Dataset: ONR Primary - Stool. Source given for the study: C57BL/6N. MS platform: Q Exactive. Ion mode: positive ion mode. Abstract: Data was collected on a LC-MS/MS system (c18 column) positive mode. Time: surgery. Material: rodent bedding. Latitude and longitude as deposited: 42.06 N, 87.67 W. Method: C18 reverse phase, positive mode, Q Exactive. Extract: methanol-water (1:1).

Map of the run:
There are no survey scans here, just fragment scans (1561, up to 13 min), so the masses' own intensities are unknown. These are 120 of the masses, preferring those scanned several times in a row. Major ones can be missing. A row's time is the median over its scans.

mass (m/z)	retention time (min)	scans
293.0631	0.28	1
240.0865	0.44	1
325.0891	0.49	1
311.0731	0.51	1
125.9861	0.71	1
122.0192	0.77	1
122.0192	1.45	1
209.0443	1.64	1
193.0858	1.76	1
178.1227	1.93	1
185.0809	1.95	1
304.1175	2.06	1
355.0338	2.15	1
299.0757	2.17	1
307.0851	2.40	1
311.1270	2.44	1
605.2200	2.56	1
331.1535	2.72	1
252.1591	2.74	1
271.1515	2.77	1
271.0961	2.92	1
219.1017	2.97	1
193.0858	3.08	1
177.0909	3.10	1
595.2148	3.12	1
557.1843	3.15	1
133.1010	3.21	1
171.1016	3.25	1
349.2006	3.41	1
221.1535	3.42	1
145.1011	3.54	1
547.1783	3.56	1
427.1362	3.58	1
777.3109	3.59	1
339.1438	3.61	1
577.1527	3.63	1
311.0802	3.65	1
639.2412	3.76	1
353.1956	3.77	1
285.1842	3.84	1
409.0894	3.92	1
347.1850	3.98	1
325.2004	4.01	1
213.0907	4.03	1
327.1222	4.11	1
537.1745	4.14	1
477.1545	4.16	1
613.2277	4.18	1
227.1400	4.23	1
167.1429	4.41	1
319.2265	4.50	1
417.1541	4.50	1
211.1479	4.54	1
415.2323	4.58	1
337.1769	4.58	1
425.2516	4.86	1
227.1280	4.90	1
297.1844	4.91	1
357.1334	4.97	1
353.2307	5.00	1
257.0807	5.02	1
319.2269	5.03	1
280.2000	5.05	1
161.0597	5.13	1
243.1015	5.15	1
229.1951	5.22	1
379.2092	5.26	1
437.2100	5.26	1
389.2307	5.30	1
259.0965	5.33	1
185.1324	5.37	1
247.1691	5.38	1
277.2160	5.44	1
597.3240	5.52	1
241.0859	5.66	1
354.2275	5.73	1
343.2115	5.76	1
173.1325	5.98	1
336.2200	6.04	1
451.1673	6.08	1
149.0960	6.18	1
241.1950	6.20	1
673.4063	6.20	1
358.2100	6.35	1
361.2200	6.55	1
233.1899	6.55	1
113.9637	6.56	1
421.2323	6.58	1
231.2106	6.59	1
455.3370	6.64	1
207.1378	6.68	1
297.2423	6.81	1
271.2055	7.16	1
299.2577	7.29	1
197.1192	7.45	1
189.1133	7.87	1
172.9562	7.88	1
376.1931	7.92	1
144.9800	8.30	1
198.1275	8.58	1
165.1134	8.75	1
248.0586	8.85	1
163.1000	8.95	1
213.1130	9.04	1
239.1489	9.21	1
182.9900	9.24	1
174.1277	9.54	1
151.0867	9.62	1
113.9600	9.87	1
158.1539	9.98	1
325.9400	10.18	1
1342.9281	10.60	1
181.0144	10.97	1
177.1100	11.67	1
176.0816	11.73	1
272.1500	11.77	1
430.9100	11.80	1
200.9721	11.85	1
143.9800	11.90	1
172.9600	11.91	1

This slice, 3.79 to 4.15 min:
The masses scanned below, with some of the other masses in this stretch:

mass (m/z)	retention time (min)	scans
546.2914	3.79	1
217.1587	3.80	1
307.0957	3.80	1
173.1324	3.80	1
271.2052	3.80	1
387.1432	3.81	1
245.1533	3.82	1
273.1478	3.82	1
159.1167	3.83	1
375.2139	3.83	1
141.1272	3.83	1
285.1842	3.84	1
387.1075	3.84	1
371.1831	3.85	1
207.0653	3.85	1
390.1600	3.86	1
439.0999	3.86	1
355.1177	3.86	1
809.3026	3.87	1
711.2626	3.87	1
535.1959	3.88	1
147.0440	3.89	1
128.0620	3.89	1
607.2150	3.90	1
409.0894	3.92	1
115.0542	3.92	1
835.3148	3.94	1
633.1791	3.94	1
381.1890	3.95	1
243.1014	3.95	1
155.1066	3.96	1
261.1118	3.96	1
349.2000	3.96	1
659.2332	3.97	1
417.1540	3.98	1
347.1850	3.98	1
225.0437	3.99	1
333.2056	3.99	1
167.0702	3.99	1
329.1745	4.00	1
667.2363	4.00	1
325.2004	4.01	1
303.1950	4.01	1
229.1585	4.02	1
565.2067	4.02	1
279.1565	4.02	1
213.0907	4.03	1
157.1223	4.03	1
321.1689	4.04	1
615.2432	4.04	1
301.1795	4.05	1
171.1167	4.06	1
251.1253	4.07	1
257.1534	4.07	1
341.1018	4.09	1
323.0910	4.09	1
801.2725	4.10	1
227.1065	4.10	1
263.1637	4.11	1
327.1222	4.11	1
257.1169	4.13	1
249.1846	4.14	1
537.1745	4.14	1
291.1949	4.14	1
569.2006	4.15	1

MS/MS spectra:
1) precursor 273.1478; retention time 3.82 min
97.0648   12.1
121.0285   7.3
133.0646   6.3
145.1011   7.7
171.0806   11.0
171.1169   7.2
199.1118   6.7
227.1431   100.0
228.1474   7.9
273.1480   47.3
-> C17H21O3+; most likely C17H20O3 as [M+H]+. No structure assigned.
Peak assignments: m/z 273.1480 C17H21O3+ precursor | m/z 227.1431 C16H19O+ (CH2O2 lost) | m/z 199.1118 C14H15O+ (C3H6O2 lost) | m/z 171.1169 C13H15+ | m/z 171.0806 C12H11O+ | m/z 145.1011 C11H13+ | m/z 133.0646 C9H9O+ | m/z 121.0285 C7H5O2+ | m/z 97.0648 C6H9O+
Structure candidates for C17H20O3 [M+H]+, most likely first: CC1(C(=O)O)CCCC2(C)c3ccccc3C(=O)CC12 12% | CC12CCC3c4ccc(O)cc4CCC3C1COC2=O 11% | none of these 77%

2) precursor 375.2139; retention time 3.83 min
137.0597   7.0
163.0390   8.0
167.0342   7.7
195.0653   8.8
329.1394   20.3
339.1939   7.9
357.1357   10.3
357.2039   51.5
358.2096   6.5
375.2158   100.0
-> [M+Na]+ of C20H32O5, probably Prostaglandin E2, CCCCCC(O)C=CC1C(O)CC(=O)C1CC=CCCCC(=O)O. Class: Prenol lipids.
Peak assignments: m/z 375.2158 C20H32NaO5+ precursor | m/z 357.2039 C20H30NaO4+ (H2O lost) | m/z 195.0653 C10H11O4+ | m/z 167.0342 C8H7O4+ | m/z 163.0390 C9H7O3+ | m/z 137.0597 C8H9O2+
Structure candidates for C20H32O5 [M+Na]+, most likely first: Prostaglandin E2, CCCCCC(O)C=CC1C(O)CC(=O)C1CC=CCCCC(=O)O 71% | PGI2, CCCCCC(O)C=CC1C(O)CC2OC(=CCCCC(=O)O)CC21 11% | none of these 18%

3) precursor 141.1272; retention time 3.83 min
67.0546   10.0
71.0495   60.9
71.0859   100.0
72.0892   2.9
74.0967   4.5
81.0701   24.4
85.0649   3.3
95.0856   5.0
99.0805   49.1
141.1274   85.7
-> C9H17O+; most likely C9H16O as [M+H]+. No structure assigned.
Peak assignments: m/z 141.1274 C9H17O+ precursor | m/z 99.0805 C6H11O+ (C3H6 lost) | m/z 95.0856 C7H11+ (C2H6O lost) | m/z 81.0701 C6H9+ (C3H8O lost) | m/z 71.0859 C5H11+ (C4H6O lost) | m/z 71.0495 C4H7O+ (C5H10 lost) | m/z 67.0546 C5H7+ (C4H10O lost)
Structure candidates for C9H16O [M+H]+, most likely first: 1-Nonen-4-one, C=CCC(=O)CCCCC 12% | none of these 88%

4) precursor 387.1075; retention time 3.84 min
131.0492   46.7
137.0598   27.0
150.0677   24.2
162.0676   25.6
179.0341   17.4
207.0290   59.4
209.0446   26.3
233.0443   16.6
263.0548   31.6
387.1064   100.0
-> C20H18O8, [M+H]+: Cleomiscosin A or an isomer (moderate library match). COc1cc(C2Oc3c(OC)cc4ccc(=O)oc4c3OC2CO)ccc1O. (Coumarinolignans).
Peak assignments: m/z 387.1064 C20H19O8+ precursor | m/z 263.0548 C13H11O6+ | m/z 209.0446 C10H9O5+ | m/z 207.0290 C10H7O5+ | m/z 179.0341 C9H7O4+ | m/z 162.0676 C10H10O2+• | m/z 150.0677 C9H10O2+• | m/z 137.0598 C8H9O2+ | m/z 131.0492 C9H7O+

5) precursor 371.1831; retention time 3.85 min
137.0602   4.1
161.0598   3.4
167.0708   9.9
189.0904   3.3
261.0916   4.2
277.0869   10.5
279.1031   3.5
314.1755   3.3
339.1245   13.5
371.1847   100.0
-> Ion formula probably C20H28NaO5+. This scan alone may not settle the call.

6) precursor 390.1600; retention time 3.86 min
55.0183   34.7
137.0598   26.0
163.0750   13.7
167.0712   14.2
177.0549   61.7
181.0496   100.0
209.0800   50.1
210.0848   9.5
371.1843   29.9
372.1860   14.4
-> Fragments with one fitting formula: 137.0598 C8H9O2+, 55.0183 C3H3O+. No confident formula. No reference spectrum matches.

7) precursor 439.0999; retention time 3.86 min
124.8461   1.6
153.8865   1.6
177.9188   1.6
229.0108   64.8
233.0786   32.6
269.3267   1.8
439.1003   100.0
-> Ion formula C21H20NaO9+; adduct and structure open.
Peak assignments: m/z 439.1003 C21H20NaO9+ precursor | m/z 233.0786 C11H14NaO4+ | m/z 229.0108 C10H6NaO5+
Structure candidates for C21H20O9 [M+Na]+, most likely first: Cleomiscosin C, COc1cc(C2Oc3c(OC)cc4ccc(=O)oc4c3OC2CO)cc(OC)c1O 17% | COc1cc2ccc(=O)oc2c2c1OC(CO)C(c1ccc(O)c(OC)c1OC)O2 14% | Aleuritin, COc1cc(C2Oc3c(OC)cc4oc(=O)ccc4c3OC2CO)cc(OC)c1O 10% | COc1cc(C2Oc3c(CO)cc4ccc(=O)oc4c3OC2CO)cc(CO)c1O 8% | COc1cc(C2Oc3c(c(CO)cc4ccc(=O)oc34)OC2CO)cc(CO)c1O 7% | none of these 44%

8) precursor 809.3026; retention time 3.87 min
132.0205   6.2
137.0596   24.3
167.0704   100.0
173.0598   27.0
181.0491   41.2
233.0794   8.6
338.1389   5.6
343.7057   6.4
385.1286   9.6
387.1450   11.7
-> Ion formula C42H49O16+; adduct and structure open.
Peak assignments: m/z 387.1450 C21H23O7+ | m/z 385.1286 C21H21O7+ | m/z 181.0491 C9H9O4+ | m/z 173.0598 C11H9O2+ | m/z 167.0704 C9H11O3+ | m/z 137.0596 C8H9O2+

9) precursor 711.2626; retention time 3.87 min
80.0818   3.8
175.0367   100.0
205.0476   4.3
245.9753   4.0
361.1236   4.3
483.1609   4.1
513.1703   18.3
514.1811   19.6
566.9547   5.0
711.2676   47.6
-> C35H44NaO14+; most likely C35H44O14 as [M+Na]+. No structure assigned.
Peak assignments: m/z 711.2676 C35H44NaO14+ precursor | m/z 514.1811 C25H31NaO10+• | m/z 205.0476 C9H10NaO4+ | m/z 175.0367 C8H8NaO3+

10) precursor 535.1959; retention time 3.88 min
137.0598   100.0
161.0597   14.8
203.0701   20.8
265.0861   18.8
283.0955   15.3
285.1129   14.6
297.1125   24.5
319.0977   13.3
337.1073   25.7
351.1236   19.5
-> [M+H]+ of C30H30O9; a weak lead is COc1cc(C2Oc3c(OC)cc(C4Oc5c(OC)cc(C=CC=O)cc5C4CO)cc3C2CO)ccc1O or something close to it.
Peak assignments: m/z 351.1236 C21H19O5+ | m/z 337.1073 C20H17O5+ | m/z 297.1125 C18H17O4+ | m/z 285.1129 C17H17O4+ | m/z 283.0955 C17H15O4+ | m/z 265.0861 C17H13O3+ | m/z 203.0701 C12H11O3+ | m/z 161.0597 C10H9O2+ | m/z 137.0598 C8H9O2+
Structure candidates for C30H30O9 [M+H]+, most likely first: COc1cc(C2Oc3c(OC)cc(C4Oc5c(OC)cc(C=CC=O)cc5C4CO)cc3C2CO)ccc1O 43% | none of these 57%

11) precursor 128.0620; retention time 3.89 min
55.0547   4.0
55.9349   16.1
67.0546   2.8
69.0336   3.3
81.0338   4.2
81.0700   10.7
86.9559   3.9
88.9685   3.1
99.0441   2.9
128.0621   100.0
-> Fragments with one fitting formula: 67.0546 C5H7+. No confident formula. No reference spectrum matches.

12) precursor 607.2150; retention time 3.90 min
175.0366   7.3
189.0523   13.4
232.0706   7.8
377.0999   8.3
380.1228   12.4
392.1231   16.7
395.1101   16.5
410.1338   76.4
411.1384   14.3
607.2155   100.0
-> C31H36NaO11+; most likely C31H36O11 as [M+Na]+. No structure assigned. Class: 2-arylbenzofuran flavonoids.
Peak assignments: m/z 607.2155 C31H36NaO11+ precursor | m/z 410.1338 C21H23NaO7+• | m/z 395.1101 C20H20NaO7+ | m/z 392.1231 C21H21NaO6+• | m/z 380.1228 C20H21NaO6+• | m/z 377.0999 C20H18NaO6+ | m/z 232.0706 C11H13NaO4+• | m/z 189.0523 C9H10NaO3+ | m/z 175.0366 C8H8NaO3+
Structure candidates for C31H36O11 [M+Na]+, most likely first: buddlenol B, COc1cc(C(O)C(CO)Oc2c(OC)cc(C3Oc4c(OC)cc(C=CCO)cc4C3CO)cc2OC)ccc1O 47% | none of these 53%

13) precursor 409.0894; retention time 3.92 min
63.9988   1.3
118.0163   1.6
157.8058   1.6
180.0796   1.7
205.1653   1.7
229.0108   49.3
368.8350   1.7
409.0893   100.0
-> Appears at about the same time as scan 4, and together they fit one molecule, C20H18O8, as [M+H]+ there and [M+Na]+ here. That would make the ion C20H18NaO8+.
Peak assignments: m/z 409.0893 C20H18NaO8+ precursor | m/z 229.0108 C10H6NaO5+
Structure candidates for C20H18O8 [M+Na]+, most likely first: Cleomiscosin A, COc1cc(C2Oc3c(OC)cc4ccc(=O)oc4c3OC2CO)ccc1O 23% | Cleomiscosin B, COc1cc(C2Oc3c(c(OC)cc4ccc(=O)oc34)OC2CO)ccc1O 5% | COc1cc(O)cc(C2Oc3c(c(OC)cc4ccc(=O)oc34)OC2CO)c1 5% | COc1cc(C2Oc3c(c(CO)cc4ccc(=O)oc34)OC2CO)ccc1O 5% | COc1cc(C2Oc3c(CO)cc4ccc(=O)oc4c3OC2CO)ccc1O 5% | none of these 57%

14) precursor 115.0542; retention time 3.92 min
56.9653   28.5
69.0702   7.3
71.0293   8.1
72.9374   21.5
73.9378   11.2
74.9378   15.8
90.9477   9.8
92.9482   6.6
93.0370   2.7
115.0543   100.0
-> Ion formula probably C9H7+. Possibly formed in the source.

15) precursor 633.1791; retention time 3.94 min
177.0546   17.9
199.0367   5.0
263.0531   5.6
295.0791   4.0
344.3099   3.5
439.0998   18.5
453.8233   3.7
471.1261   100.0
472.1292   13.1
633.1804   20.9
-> C28H34NaO15+; most likely C28H34O15 as [M+Na]+. No structure assigned.
Peak assignments: m/z 633.1804 C28H34NaO15+ precursor | m/z 471.1261 C22H24NaO10+ | m/z 439.0998 C21H20NaO9+ | m/z 263.0531 C11H12NaO6+ | m/z 199.0367 C10H8NaO3+ | m/z 177.0546 C10H9O3+
Structure candidates for C28H34O15 [M+Na]+, most likely first: COC(=O)CC1C(C(=O)OC)=COC(OC2OC(CO)C(O)C(O)C2O)C1=CCOC(=O)C=Cc1ccc(O)c(OC)c1 (in silico) 15% | none of these 85%

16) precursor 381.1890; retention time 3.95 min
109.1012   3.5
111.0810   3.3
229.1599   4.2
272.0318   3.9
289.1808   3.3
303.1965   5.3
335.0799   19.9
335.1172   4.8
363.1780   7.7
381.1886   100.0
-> Ion formula probably C20H29O7+. This scan alone may not settle the call.

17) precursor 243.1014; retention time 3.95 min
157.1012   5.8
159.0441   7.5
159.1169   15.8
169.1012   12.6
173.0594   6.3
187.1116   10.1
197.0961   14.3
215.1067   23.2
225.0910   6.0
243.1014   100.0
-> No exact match. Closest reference: a known compound, C=C1C(=O)OC2C1CC=C(C)C1C(=O)C=C(CO)C12 ([M+H]+ 261.1121), shifted by -18.0106 (-H2O). Ion formula C15H15O3+. The link is tentative.
Peak assignments: m/z 243.1014 C15H15O3+ precursor | m/z 225.0910 C15H13O2+ (H2O lost) | m/z 215.1067 C14H15O2+ (CO lost) | m/z 197.0961 C14H13O+ (CH2O2 lost) | m/z 187.1116 C13H15O+ (C2O2 lost) | m/z 173.0594 C11H9O2+ (C4H6O lost) | m/z 169.1012 C13H13+ (C2H2O3 lost) | m/z 159.1169 C12H15+ (C3O3 lost) | m/z 159.0441 C10H7O2+ (C5H8O lost) | m/z 157.1012 C12H13+ (C3H2O3 lost)

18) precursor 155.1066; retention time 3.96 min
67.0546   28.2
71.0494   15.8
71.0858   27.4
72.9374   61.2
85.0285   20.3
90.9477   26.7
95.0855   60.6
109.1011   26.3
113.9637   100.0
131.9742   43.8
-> C9H15O2+; most likely C9H14O2 as [M+H]+. No structure assigned. Much of the strong signal is not assigned to this ion.

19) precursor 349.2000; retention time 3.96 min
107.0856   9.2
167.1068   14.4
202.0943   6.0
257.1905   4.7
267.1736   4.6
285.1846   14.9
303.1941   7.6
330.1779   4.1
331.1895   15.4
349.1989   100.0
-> Ion formula C20H29O5+; adduct and structure open.
Peak assignments: m/z 349.1989 C20H29O5+ precursor | m/z 331.1895 C20H27O4+ (H2O lost) | m/z 285.1846 C19H25O2+ (CH2O2 + H2O lost) | m/z 267.1736 C19H23O+ | m/z 257.1905 C18H25O+ (C2H4O4 lost) | m/z 167.1068 C10H15O2+ | m/z 107.0856 C8H11+

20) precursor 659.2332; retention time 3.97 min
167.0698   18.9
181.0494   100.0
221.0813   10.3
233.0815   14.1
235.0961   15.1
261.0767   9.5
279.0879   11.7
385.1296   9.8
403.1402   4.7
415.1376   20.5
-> C33H39O14+; most likely C33H38O14 as [M+H]+. No structure assigned. Class: Furanoid lignans.
Peak assignments: m/z 415.1376 C22H23O8+ | m/z 261.0767 C14H13O5+ | m/z 235.0961 C13H15O4+ | m/z 233.0815 C13H13O4+ | m/z 221.0813 C12H13O4+ | m/z 181.0494 C9H9O4+ | m/z 167.0698 C9H11O3+

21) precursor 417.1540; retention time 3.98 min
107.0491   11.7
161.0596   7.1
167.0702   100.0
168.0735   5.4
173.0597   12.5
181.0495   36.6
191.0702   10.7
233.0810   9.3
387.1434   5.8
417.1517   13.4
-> [M+H-H2O]+ of C22H26O9; a weak lead is Ciwujiatone, COc1cc(C(=O)C2COC(c3cc(OC)c(O)c(OC)c3)C2CO)cc(OC)c1O or something close to it. Class: Furanoid lignans.
Peak assignments: m/z 417.1517 C22H25O8+ precursor | m/z 387.1434 C21H23O7+ (CH2O lost) | m/z 233.0810 C13H13O4+ | m/z 191.0702 C11H11O3+ | m/z 181.0495 C9H9O4+ | m/z 173.0597 C11H9O2+ | m/z 167.0702 C9H11O3+ | m/z 161.0596 C10H9O2+ | m/z 107.0491 C7H7O+
Structure candidates for C22H26O9 [M+H-H2O]+, most likely first: Ciwujiatone, COc1cc(C(=O)C2COC(c3cc(OC)c(O)c(OC)c3)C2CO)cc(OC)c1O 35% | COc1cc(C2OCC3C2COC3(O)c2cc(OC)c(O)c(OC)c2)cc(OC)c1O (in silico) 3% | none of these 62%

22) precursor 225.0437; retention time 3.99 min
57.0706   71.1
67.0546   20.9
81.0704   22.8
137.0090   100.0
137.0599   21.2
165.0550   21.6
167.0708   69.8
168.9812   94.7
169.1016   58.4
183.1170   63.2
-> Losses from the precursor: C4H8 to 168.9812. Fragments with one fitting formula: 137.0599 C8H9O2+, 67.0546 C5H7+. No confident formula. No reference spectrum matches.

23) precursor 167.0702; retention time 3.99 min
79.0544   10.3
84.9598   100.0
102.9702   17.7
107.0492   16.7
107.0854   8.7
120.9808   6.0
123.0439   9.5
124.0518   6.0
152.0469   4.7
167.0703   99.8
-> C9H11O3+; most likely C9H10O3 as [M+H]+. No structure assigned.

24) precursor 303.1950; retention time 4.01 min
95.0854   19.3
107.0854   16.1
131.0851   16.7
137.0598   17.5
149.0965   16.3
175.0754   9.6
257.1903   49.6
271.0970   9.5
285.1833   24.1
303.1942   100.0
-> Ion formula C19H27O3+; adduct and structure open.
Peak assignments: m/z 303.1942 C19H27O3+ precursor | m/z 257.1903 C18H25O+ (CH2O2 lost) | m/z 175.0754 C11H11O2+ | m/z 149.0965 C10H13O+ | m/z 137.0598 C8H9O2+ | m/z 131.0851 C10H11+ | m/z 107.0854 C8H11+ | m/z 95.0854 C7H11+
Structure candidates for C19H26O3 [M+H]+, most likely first: CC1(C(=O)O)CCCC2(C)C3=CCC4CC3(CCC12)CC4=O 18% | none of these 82%

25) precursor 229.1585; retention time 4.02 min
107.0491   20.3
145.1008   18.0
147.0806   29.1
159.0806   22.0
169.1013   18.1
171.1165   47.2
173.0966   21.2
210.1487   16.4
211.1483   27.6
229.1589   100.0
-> Ion formula C16H21O+; adduct and structure open.
Peak assignments: m/z 229.1589 C16H21O+ precursor | m/z 211.1483 C16H19+ (H2O lost) | m/z 173.0966 C12H13O+ (C4H8 lost) | m/z 171.1165 C13H15+ (C3H6O lost) | m/z 169.1013 C13H13+ (C3H8O lost) | m/z 159.0806 C11H11O+ (C5H10 lost) | m/z 147.0806 C10H11O+ (C6H10 lost) | m/z 145.1008 C11H13+ (C5H8O lost) | m/z 107.0491 C7H7O+

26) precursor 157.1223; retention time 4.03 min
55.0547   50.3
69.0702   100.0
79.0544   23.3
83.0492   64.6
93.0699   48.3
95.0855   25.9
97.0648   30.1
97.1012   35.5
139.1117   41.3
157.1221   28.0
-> C9H17O2+; most likely C9H16O2 as [M+H]+. No structure assigned.
Peak assignments: m/z 157.1221 C9H17O2+ precursor | m/z 139.1117 C9H15O+ (H2O lost) | m/z 97.1012 C7H13+ (C2H4O2 lost) | m/z 97.0648 C6H9O+ (C3H8O lost) | m/z 95.0855 C7H11+ (C2H6O2 lost) | m/z 93.0699 C7H9+ | m/z 83.0492 C5H7O+ (C4H10O lost) | m/z 79.0544 C6H7+ | m/z 69.0702 C5H9+ (C4H8O2 lost) | m/z 55.0547 C4H7+

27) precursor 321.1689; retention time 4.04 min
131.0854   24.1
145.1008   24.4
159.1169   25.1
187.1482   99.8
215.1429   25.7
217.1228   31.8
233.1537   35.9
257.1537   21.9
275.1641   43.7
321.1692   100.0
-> C18H25O5+; most likely C18H24O5 as [M+H]+. No structure assigned.
Peak assignments: m/z 321.1692 C18H25O5+ precursor | m/z 275.1641 C17H23O3+ (CH2O2 lost) | m/z 257.1537 C17H21O2+ (CH2O2 + H2O lost) | m/z 233.1537 C15H21O2+ (C3H4O3 lost) | m/z 217.1228 C14H17O2+ | m/z 215.1429 C15H19O+ | m/z 187.1482 C14H19+ | m/z 159.1169 C12H15+ | m/z 145.1008 C11H13+ | m/z 131.0854 C10H11+

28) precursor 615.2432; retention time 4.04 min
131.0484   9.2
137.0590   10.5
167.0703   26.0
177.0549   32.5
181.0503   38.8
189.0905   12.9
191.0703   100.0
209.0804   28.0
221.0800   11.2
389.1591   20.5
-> C32H39O12+; most likely C32H38O12 as [M+H]+. No structure assigned. Class: Furanoid lignans.
Peak assignments: m/z 389.1591 C21H25O7+ | m/z 221.0800 C12H13O4+ | m/z 209.0804 C11H13O4+ | m/z 191.0703 C11H11O3+ | m/z 189.0905 C12H13O2+ | m/z 181.0503 C9H9O4+ | m/z 177.0549 C10H9O3+ | m/z 167.0703 C9H11O3+ | m/z 137.0590 C8H9O2+ | m/z 131.0484 C9H7O+
Structure candidates for C32H38O12 [M+H]+, most likely first: buddlenol C, COc1cc(C(O)C(CO)Oc2c(OC)cc(C3OCC4C(c5cc(OC)c(O)c(OC)c5)OCC34)cc2OC)ccc1O 18% | none of these 82%

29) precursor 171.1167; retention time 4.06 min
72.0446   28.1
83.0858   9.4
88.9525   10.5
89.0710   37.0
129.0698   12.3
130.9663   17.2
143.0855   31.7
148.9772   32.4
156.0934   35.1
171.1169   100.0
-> Ion formula probably C13H15+. Possibly formed in the source.

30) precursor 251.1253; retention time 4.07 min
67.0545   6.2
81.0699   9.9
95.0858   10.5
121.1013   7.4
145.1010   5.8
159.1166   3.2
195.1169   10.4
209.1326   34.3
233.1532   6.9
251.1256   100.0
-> C12H20NaO4+; most likely C12H20O4 as [M+Na]+. No structure assigned.

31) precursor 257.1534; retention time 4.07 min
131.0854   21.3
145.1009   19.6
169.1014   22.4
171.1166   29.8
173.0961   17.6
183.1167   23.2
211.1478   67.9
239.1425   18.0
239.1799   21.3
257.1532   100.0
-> Ion formula C17H21O2+; adduct and structure open.
Peak assignments: m/z 257.1532 C17H21O2+ precursor | m/z 239.1425 C17H19O+ (H2O lost) | m/z 211.1478 C16H19+ (CH2O2 lost) | m/z 183.1167 C14H15+ (C3H6O2 lost) | m/z 173.0961 C12H13O+ (C5H8O lost) | m/z 171.1166 C13H15+ (C4H6O2 lost) | m/z 169.1014 C13H13+ (C4H8O2 lost) | m/z 145.1009 C11H13+ | m/z 131.0854 C10H11+

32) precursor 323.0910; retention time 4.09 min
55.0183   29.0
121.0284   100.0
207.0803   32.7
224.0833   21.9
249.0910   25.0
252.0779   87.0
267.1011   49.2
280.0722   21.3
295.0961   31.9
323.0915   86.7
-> Ion formula C19H15O5+; adduct and structure open.
Peak assignments: m/z 323.0915 C19H15O5+ precursor | m/z 295.0961 C18H15O4+ (CO lost) | m/z 280.0722 C17H12O4+• | m/z 267.1011 C17H15O3+ (C2O2 lost) | m/z 252.0779 C16H12O3+• | m/z 249.0910 C17H13O2+ (C2H2O3 lost) | m/z 224.0833 C15H12O2+• | m/z 207.0803 C15H11O+ | m/z 121.0284 C7H5O2+ | m/z 55.0183 C3H3O+

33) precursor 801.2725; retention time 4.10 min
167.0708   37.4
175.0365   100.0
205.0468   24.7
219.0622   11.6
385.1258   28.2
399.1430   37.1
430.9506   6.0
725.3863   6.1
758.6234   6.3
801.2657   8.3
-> [M+Na]+ of C41H46O15; best candidate, uncertain: COc1cc(C(O)C(CO)Oc2ccc(C(O)C(CO)Oc3c(OC)cc(C4Oc5c(OC)cc(C=CC=O)cc5C4CO)cc3OC)cc2OC)ccc1O.
Peak assignments: m/z 801.2657 C41H46NaO15+ precursor | m/z 399.1430 C22H23O7+ | m/z 385.1258 C19H22NaO7+ | m/z 219.0622 C10H12NaO4+ | m/z 205.0468 C9H10NaO4+ | m/z 175.0365 C8H8NaO3+ | m/z 167.0708 C9H11O3+
Structure candidates for C41H46O15 [M+Na]+, most likely first: COc1cc(C(O)C(CO)Oc2ccc(C(O)C(CO)Oc3c(OC)cc(C4Oc5c(OC)cc(C=CC=O)cc5C4CO)cc3OC)cc2OC)ccc1O 63% | none of these 37%

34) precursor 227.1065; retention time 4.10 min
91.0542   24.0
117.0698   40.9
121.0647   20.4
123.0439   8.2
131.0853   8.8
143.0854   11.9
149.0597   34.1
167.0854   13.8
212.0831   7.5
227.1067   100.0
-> [M+H]+ of C15H14O2; best candidate, uncertain: Pinosylvin methyl ether, COc1cc(O)cc(C=Cc2ccccc2)c1. Class: Stilbenes.
Peak assignments: m/z 227.1067 C15H15O2+ precursor | m/z 212.0831 C14H12O2+• | m/z 167.0854 C13H11+ (C2H4O2 lost) | m/z 149.0597 C9H9O2+ (C6H6 lost) | m/z 143.0854 C11H11+ (C4H4O2 lost) | m/z 131.0853 C10H11+ (C5H4O2 lost) | m/z 123.0439 C7H7O2+ | m/z 121.0647 C8H9O+ | m/z 117.0698 C9H9+ | m/z 91.0542 C7H7+
Structure candidates for C15H14O2 [M+H]+, most likely first: Pinosylvin methyl ether, COc1cc(O)cc(C=Cc2ccccc2)c1 65% | C=C1C(OC)=CC(=O)C1C=Cc1ccccc1 4% | 5-methoxy-2-[(E)-2-phenylethenyl]phenol, COc1ccc(C=Cc2ccccc2)c(O)c1 3% | none of these 28%

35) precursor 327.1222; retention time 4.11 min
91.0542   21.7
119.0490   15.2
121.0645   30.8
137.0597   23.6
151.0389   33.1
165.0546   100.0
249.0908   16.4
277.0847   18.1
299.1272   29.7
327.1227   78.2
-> Ion formula C19H19O5+; adduct and structure open.
Peak assignments: m/z 327.1227 C19H19O5+ precursor | m/z 299.1272 C18H19O4+ (CO lost) | m/z 249.0908 C17H13O2+ (C2H6O3 lost) | m/z 165.0546 C9H9O3+ | m/z 151.0389 C8H7O3+ | m/z 137.0597 C8H9O2+ | m/z 121.0645 C8H9O+ | m/z 119.0490 C8H7O+ | m/z 91.0542 C7H7+

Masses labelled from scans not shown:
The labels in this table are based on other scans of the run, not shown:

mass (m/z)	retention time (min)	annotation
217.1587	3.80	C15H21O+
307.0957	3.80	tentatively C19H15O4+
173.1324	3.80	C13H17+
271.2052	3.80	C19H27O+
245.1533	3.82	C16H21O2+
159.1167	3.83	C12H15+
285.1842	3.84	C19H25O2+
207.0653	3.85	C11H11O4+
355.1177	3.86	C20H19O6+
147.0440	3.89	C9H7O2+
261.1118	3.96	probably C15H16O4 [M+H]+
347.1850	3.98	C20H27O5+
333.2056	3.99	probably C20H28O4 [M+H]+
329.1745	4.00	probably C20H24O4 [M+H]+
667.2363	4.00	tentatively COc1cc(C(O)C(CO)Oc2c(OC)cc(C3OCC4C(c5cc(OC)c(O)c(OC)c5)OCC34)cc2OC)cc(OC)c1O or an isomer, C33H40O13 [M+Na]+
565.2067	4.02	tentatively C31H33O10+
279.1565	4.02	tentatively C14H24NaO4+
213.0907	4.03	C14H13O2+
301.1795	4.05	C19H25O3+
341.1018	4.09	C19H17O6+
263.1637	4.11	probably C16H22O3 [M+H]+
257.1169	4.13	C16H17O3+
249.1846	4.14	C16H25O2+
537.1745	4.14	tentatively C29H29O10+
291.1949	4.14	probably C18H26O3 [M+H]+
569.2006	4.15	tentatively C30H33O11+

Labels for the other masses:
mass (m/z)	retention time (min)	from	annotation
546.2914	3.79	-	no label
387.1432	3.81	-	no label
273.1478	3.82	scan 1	probably C17H20O3 [M+H]+
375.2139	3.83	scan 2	likely Prostaglandin E2, C20H32O5 [M+Na]+
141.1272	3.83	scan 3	probably C9H16O [M+H]+
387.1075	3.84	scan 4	tentatively Cleomiscosin A or an isomer, C20H18O8 [M+H]+
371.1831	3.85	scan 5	tentatively C20H28NaO5+
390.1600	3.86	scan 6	no label
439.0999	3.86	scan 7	C21H20NaO9+
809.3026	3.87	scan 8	C42H49O16+
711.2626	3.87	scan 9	probably C35H44O14 [M+Na]+
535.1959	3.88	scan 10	tentatively COc1cc(C2Oc3c(OC)cc(C4Oc5c(OC)cc(C=CC=O)cc5C4CO)cc3C2CO)ccc1O or an isomer, C30H30O9 [M+H]+
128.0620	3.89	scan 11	no label
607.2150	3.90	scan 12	probably C31H36O11 [M+Na]+
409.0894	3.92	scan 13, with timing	probably [M+Na]+ of the molecule that gives 387.1075 (tentatively Cleomiscosin A or an isomer)
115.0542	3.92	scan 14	tentatively C9H7+
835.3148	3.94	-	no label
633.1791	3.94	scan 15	probably C28H34O15 [M+Na]+
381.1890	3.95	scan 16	tentatively C20H29O7+
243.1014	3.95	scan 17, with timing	probably [M+H-H2O]+ of the molecule that gives 261.1118 (C15H16O4)
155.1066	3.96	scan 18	probably C9H14O2 [M+H]+ (the spectrum may be mixed)
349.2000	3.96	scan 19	C20H29O5+
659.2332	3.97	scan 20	probably C33H38O14 [M+H]+
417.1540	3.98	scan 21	tentatively Ciwujiatone or an isomer, C22H26O9 [M+H-H2O]+
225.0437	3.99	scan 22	no label
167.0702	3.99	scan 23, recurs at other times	probably C9H10O3 [M+H]+ (perhaps background, or a peak's tail)
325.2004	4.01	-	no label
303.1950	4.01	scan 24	C19H27O3+
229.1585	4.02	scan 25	C16H21O+
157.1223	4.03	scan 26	probably C9H16O2 [M+H]+
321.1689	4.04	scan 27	probably C18H24O5 [M+H]+
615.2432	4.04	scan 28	probably C32H38O12 [M+H]+
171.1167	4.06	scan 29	tentatively C13H15+
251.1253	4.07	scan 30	probably C12H20O4 [M+Na]+
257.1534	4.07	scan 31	C17H21O2+
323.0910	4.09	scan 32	C19H15O5+
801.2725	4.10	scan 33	tentatively COc1cc(C(O)C(CO)Oc2ccc(C(O)C(CO)Oc3c(OC)cc(C4Oc5c(OC)cc(C=CC=O)cc5C4CO)cc3OC)cc2OC)ccc1O, C41H46O15 [M+Na]+
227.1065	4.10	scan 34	tentatively Pinosylvin methyl ether, C15H14O2 [M+H]+
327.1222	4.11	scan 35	C19H19O5+

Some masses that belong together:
- At 3.84 min, 2 masses probably come from one molecule, tentatively Cleomiscosin A or an isomer (C20H18O8): 387.1075 [M+H]+ and 409.0894 [M+Na]+.
- At 3.96 min, 2 masses probably come from one molecule, C15H16O4: 261.1118 [M+H]+ and 243.1014 [M+H-H2O]+.